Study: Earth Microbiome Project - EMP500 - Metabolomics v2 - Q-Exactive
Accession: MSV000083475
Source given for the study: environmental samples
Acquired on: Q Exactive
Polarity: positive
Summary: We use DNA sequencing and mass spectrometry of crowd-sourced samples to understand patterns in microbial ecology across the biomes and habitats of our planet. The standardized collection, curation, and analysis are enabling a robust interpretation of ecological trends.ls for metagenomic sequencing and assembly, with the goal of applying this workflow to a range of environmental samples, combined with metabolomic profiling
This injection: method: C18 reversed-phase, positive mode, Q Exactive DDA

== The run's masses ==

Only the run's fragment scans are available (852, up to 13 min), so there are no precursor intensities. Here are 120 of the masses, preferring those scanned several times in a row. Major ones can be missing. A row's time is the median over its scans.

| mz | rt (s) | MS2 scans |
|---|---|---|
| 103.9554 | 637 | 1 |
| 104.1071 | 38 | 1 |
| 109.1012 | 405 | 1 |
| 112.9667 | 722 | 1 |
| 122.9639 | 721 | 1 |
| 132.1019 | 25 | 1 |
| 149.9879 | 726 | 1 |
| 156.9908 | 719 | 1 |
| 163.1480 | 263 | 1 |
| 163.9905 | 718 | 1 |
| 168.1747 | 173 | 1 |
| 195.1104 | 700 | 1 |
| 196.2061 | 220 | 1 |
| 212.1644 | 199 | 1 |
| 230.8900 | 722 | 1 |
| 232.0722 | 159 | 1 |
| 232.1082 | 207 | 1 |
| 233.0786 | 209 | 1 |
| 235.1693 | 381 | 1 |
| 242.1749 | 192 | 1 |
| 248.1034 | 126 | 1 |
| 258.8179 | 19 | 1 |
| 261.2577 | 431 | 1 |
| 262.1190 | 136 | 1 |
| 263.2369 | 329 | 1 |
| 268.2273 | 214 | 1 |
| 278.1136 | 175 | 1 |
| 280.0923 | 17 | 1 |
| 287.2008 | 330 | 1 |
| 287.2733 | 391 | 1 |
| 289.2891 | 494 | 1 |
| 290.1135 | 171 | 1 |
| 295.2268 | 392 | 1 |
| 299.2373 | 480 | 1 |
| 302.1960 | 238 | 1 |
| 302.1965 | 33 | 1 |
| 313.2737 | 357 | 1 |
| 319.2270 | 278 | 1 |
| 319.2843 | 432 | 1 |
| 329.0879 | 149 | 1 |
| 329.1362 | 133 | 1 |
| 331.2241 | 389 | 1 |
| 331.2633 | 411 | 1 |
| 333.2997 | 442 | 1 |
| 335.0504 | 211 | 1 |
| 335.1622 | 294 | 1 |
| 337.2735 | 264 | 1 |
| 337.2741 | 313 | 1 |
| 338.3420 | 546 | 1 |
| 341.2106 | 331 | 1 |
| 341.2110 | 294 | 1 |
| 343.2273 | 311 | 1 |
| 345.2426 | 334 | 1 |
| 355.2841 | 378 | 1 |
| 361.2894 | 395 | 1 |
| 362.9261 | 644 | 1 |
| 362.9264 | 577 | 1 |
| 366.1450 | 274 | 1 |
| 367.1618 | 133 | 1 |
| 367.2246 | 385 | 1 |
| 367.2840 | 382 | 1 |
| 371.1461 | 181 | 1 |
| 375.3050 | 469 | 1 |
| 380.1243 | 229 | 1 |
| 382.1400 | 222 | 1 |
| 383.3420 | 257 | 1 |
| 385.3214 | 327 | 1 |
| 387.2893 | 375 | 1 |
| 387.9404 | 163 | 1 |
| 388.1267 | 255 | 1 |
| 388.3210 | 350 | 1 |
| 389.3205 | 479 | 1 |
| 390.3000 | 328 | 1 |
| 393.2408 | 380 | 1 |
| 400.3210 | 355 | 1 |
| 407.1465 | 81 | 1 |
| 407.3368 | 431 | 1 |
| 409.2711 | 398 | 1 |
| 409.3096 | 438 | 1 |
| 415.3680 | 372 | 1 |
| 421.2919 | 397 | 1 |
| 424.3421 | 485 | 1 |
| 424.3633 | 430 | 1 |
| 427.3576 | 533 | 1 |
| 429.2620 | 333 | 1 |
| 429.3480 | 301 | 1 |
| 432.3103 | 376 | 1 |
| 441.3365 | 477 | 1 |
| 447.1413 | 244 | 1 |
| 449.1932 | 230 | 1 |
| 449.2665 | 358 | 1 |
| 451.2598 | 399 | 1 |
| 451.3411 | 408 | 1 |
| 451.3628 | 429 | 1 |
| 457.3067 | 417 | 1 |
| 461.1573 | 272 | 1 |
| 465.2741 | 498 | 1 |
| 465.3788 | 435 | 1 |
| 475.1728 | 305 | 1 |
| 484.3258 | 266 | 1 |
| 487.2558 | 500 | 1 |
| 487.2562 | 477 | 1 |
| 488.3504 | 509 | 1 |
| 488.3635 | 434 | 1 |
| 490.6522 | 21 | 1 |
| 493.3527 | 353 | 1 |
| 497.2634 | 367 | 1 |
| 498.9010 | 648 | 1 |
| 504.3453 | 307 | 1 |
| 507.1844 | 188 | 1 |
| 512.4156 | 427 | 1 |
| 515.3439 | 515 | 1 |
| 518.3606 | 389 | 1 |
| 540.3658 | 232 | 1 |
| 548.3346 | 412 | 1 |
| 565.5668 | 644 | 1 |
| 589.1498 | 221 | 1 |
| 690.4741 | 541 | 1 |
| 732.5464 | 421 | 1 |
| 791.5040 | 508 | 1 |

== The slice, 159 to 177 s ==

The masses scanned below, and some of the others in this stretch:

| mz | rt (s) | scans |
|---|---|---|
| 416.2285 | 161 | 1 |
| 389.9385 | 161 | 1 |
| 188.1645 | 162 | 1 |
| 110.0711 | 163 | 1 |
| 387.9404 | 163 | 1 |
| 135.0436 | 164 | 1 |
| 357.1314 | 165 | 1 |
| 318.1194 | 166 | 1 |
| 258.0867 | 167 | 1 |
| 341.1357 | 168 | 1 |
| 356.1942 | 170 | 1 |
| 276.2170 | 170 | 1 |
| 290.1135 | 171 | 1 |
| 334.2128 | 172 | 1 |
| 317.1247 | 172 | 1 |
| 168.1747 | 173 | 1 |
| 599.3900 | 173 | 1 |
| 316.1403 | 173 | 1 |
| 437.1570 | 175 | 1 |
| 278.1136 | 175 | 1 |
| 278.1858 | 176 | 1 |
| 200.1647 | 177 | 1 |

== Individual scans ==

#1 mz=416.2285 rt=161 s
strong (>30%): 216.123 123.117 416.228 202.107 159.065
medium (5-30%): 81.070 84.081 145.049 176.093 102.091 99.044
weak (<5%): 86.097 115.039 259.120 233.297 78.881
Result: C20H34NO8+; most likely C20H33NO8 as [M+H]+. No structure assigned. (p = 0.94).
Peak assignments: 81.070 C6H9+; 84.081 C5H10N+; 86.097 C5H12N+; 99.044 C5H7O2+; 102.091 C5H12NO+; 115.039 C5H7O3+; 123.117 C9H15+; 145.049 C6H9O4+; 159.065 C7H11O4+; 202.107 C9H16NO4+; 216.123 C10H18NO4+; 416.228 C20H34NO8+ (precursor)

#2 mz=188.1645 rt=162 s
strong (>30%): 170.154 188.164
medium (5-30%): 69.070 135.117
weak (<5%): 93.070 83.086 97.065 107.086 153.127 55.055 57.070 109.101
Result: Composition C10H22NO2+; not identified further. (p = 1.00).
Peak assignments: 69.070 C5H9+; 83.086 C6H11+; 93.070 C7H9+; 135.117 C10H15+ loss of 2 H2O + NH3; 170.154 C10H20NO+ loss of H2O; 188.164 C10H22NO2+ (precursor)

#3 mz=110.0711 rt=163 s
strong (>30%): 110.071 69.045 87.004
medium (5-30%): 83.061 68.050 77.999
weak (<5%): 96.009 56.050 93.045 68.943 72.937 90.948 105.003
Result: Ion formula probably C5H8N3+. (p = 0.76).
Peak assignments: 56.050 C3H6N+ loss of C2H2N2; 68.050 C4H6N+ loss of CH2N2; 69.045 C3H5N2+ loss of C2H3N; 83.061 C4H7N2+ loss of HCN; 93.045 C5H5N2+ loss of NH3; 110.071 C5H8N3+ (precursor)

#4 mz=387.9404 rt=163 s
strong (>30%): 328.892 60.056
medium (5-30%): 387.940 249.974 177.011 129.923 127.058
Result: C11H12Br2N5O+; most likely C11H11Br2N5O as [M+H]+. No structure assigned. (p = 0.95). Likely class: Carboxylic acids and derivatives.
Possible structures for C11H11Br2N5O [M+H]+ (probability): 17% cylindradine A, NC1=NC2c3[nH]c(Br)c(Br)c3C(=O)N3CCCC23N1; 13% Dibromoisophakellin, N=C1NC2c3c([nH]c(Br)c3Br)C(=O)N3CCCC23N1; 6% Dibromophakellin - CASMI2016 Category 1 - Challenge 6, NC1=NC2n3c(cc(Br)c3Br)C(=O)N3CCCC23N1; 64% none of these
Peak assignments: 328.892 C10H7Br2N2O+ loss of CH5N3; 387.940 C11H12Br2N5O+ (precursor)

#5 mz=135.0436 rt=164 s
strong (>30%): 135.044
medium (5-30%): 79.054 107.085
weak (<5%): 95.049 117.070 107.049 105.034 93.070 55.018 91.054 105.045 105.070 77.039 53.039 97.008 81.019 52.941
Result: Composition C8H7O2+; not identified further. (p = 0.93).
Peak assignments: 53.039 C4H5+ loss of C4H2O2; 55.018 C3H3O+ loss of C5H4O; 77.039 C6H5+ loss of C2H2O2; 79.054 C6H7+ loss of C2O2; 91.054 C7H7+ loss of CO2; 105.034 C7H5O+ loss of CH2O; 107.049 C7H7O+ loss of CO; 135.044 C8H7O2+ (precursor)

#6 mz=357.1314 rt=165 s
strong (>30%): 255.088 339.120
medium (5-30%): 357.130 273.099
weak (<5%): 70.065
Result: Neutral losses: H2O to 339.120.

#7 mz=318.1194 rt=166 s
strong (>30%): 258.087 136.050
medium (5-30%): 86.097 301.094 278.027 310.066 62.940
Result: Neutral losses: NH3 to 301.094. By mass alone: 86.097 C5H12N+.

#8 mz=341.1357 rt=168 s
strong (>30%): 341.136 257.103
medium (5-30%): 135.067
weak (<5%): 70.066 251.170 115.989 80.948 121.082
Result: Ion formula probably C16H17N6O3+. This scan alone may not settle the call. (p = 0.73).
Possible structures for C16H16N6O3 [M+H]+ (probability): 16% clathridimine, CN1C(=N)NC(=Nc2nc(Cc3ccc4c(c3)OCO4)cn2C)C1=O; 3% Cc1noc(CNc2ncc(Cc3ccc4c(c3)OCO4)c(N)n2)n1 (in silico); 81% none of these
Peak assignments: 70.066 C4H8N+; 135.067 C6H7N4+; 257.103 C13H13N4O2+ loss of C3H4N2O; 341.136 C16H17N6O3+ (precursor)

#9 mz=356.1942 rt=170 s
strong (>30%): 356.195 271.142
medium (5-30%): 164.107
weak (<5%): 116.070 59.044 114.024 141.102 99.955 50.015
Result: C18H27N3NaO3+; most likely C18H27N3O3 as [M+Na]+. No structure assigned. This ion alone may not settle the call. (p = 0.85).
Peak assignments: 116.070 C5H10NO2+; 164.107 C10H14NO+; 271.142 C14H20N2NaO2+ loss of C4H7NO; 356.195 C18H27N3NaO3+ (precursor)

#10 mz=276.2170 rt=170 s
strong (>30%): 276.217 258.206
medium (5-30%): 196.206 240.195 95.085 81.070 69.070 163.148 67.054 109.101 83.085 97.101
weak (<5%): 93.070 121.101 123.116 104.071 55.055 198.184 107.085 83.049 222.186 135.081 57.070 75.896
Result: C14H30NO4+; most likely C14H29NO4 as [M+H]+. No structure assigned. (p = 0.95).
Peak assignments: 55.055 C4H7+; 67.054 C5H7+; 69.070 C5H9+; 81.070 C6H9+; 83.049 C5H7O+; 83.085 C6H11+; 93.070 C7H9+; 95.085 C7H11+; 97.101 C7H13+; 104.071 C4H10NO2+; 107.085 C8H11+; 109.101 C8H13+; 123.116 C9H15+; 163.148 C12H19+; 196.206 C13H26N+ loss of CH4O4; 198.184 C12H24NO+ loss of C2H6O3; 222.186 C14H24NO+ loss of 3 H2O; 240.195 C14H26NO2+ loss of 2 H2O; 258.206 C14H28NO3+ loss of H2O; 276.217 C14H30NO4+ (precursor)

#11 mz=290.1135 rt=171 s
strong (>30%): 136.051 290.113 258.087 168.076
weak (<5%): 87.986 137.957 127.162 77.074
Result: C14H16N3O4+; most likely C14H15N3O4 as [M+H]+. No structure assigned. (p = 0.85).
Peak assignments: 136.051 C6H6N3O+; 168.076 C7H10N3O2+; 258.087 C13H12N3O3+ loss of CH4O; 290.113 C14H16N3O4+ (precursor)

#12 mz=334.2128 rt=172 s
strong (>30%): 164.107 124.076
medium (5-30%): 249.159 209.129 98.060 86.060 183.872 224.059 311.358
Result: Comes out with scan 9, and together they fit one molecule, C18H27N3O3, as [M+Na]+ there and [M+H]+ here. So this ion is probably C18H28N3O3+.
Possible structures for C18H27N3O3 [M+H]+ (probability): 7% O=C1CCCN1C=CCC(CCN1CCCC1=O)N1CCCC1=O (in silico); 3% O=C1CCCN1C1CC(N2CCCC2=O)CC(N2CCCC2=O)C1 (in silico); 90% none of these
Peak assignments: 86.060 C4H8NO+; 98.060 C5H8NO+; 124.076 C7H10NO+; 164.107 C10H14NO+; 209.129 C11H17N2O2+; 249.159 C14H21N2O2+ loss of C4H7NO

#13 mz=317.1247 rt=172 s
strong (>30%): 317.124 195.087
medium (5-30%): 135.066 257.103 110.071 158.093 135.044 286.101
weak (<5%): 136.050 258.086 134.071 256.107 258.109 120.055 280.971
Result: Tentative formulas, best first: C15H17N4O4+ 0.82. The first would be C15H16N4O4 as [M+H]+. Under C15H17N4O4+: fragment formulas: 257.103 C13H13N4O2+, 195.087 C8H11N4O2+, 158.093 C6H12N3O2+, 136.050 C6H6N3O+, 135.066 C6H7N4+, 135.044 C8H7O2+, 134.071 C7H8N3+, 120.055 C6H6N3+, 110.071 C5H8N3+. Neutral losses: C2H4O2 to 257.103.

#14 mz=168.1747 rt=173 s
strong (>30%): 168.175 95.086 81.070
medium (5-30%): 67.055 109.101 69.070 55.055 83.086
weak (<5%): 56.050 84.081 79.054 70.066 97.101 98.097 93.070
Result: Composition C11H22N+; not identified further. (p = 1.00).
Peak assignments: 55.055 C4H7+; 56.050 C3H6N+; 67.055 C5H7+; 69.070 C5H9+ loss of C6H13N; 79.054 C6H7+; 81.070 C6H9+ loss of C5H13N; 83.086 C6H11+ loss of C5H11N; 84.081 C5H10N+ loss of C6H12; 95.086 C7H11+ loss of C4H11N; 109.101 C8H13+ loss of C3H9N; 168.175 C11H22N+ (precursor)

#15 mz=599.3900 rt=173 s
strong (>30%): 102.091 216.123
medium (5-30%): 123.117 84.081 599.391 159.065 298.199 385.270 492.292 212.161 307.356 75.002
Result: By mass alone: 123.117 C9H15+, 102.091 C5H12NO+, 84.081 C5H10N+.

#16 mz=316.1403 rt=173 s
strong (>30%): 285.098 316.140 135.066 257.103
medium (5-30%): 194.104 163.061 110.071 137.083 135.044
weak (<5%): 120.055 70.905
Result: Composition C15H18N5O3+; not identified further. (p = 0.98).
Peak assignments: 110.071 C5H8N3+; 120.055 C6H6N3+; 135.044 C8H7O2+; 135.066 C6H7N4+; 137.083 C6H9N4+; 163.061 C7H7N4O+; 194.104 C8H12N5O+; 257.103 C13H13N4O2+ loss of C2H5NO; 285.098 C14H13N4O3+ loss of CH5N; 316.140 C15H18N5O3+ (precursor)

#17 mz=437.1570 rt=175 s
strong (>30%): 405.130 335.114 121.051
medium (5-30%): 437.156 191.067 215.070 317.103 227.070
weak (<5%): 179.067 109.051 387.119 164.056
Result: Ion formula probably C21H21N6O5+. (p = 0.50).
Peak assignments: 121.051 C5H5N4+; 191.067 C7H7N6O+; 215.070 C13H11O3+; 227.070 C14H11O3+; 317.103 C18H13N4O2+; 335.114 C18H15N4O3+; 405.130 C20H17N6O4+ loss of CH4O; 437.156 C21H21N6O5+ (precursor)

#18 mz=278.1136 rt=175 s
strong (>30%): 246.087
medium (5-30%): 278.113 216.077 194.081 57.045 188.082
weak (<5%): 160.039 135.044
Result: C13H16N3O4+; most likely C13H15N3O4 as [M+H]+. No structure assigned. (p = 0.99).
Peak assignments: 57.045 C2H5N2+; 160.039 C9H6NO2+; 188.082 C10H10N3O+ loss of C3H6O3; 194.081 C10H12NO3+ loss of C3H4N2O; 216.077 C11H10N3O2+ loss of C2H6O2; 246.087 C12H12N3O3+ loss of CH4O; 278.113 C13H16N3O4+ (precursor)

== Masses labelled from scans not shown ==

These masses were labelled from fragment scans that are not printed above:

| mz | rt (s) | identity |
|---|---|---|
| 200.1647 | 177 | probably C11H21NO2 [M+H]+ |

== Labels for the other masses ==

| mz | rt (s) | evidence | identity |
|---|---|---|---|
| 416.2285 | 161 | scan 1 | probably C20H33NO8 [M+H]+ |
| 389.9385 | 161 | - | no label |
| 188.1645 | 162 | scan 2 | C10H22NO2+ |
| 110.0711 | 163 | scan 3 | tentatively C5H8N3+ |
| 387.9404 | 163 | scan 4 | probably C11H11Br2N5O [M+H]+ |
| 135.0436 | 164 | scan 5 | C8H7O2+ |
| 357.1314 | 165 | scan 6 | no label |
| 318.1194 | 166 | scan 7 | no label |
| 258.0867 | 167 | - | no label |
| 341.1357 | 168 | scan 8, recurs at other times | tentatively C16H17N6O3+ (perhaps background, or a peak's tail) |
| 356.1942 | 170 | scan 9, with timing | probably [M+Na]+ of the molecule that gives 334.2128 (C18H27N3O3) |
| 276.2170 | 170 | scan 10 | probably C14H29NO4 [M+H]+ |
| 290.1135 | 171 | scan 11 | probably C14H15N3O4 [M+H]+ |
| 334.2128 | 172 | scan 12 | probably C18H27N3O3 [M+H]+ |
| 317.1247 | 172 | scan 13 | no label |
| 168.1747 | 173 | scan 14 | C11H22N+ |
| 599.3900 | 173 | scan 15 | no label |
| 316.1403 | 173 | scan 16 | C15H18N5O3+ |
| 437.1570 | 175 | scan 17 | tentatively C21H21N6O5+ |
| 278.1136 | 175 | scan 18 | probably C13H15N3O4 [M+H]+ |
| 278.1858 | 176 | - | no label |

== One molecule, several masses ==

- At 172 s, 2 masses probably come from one molecule, C18H27N3O3: 334.2128 [M+H]+ and 356.1942 [M+Na]+.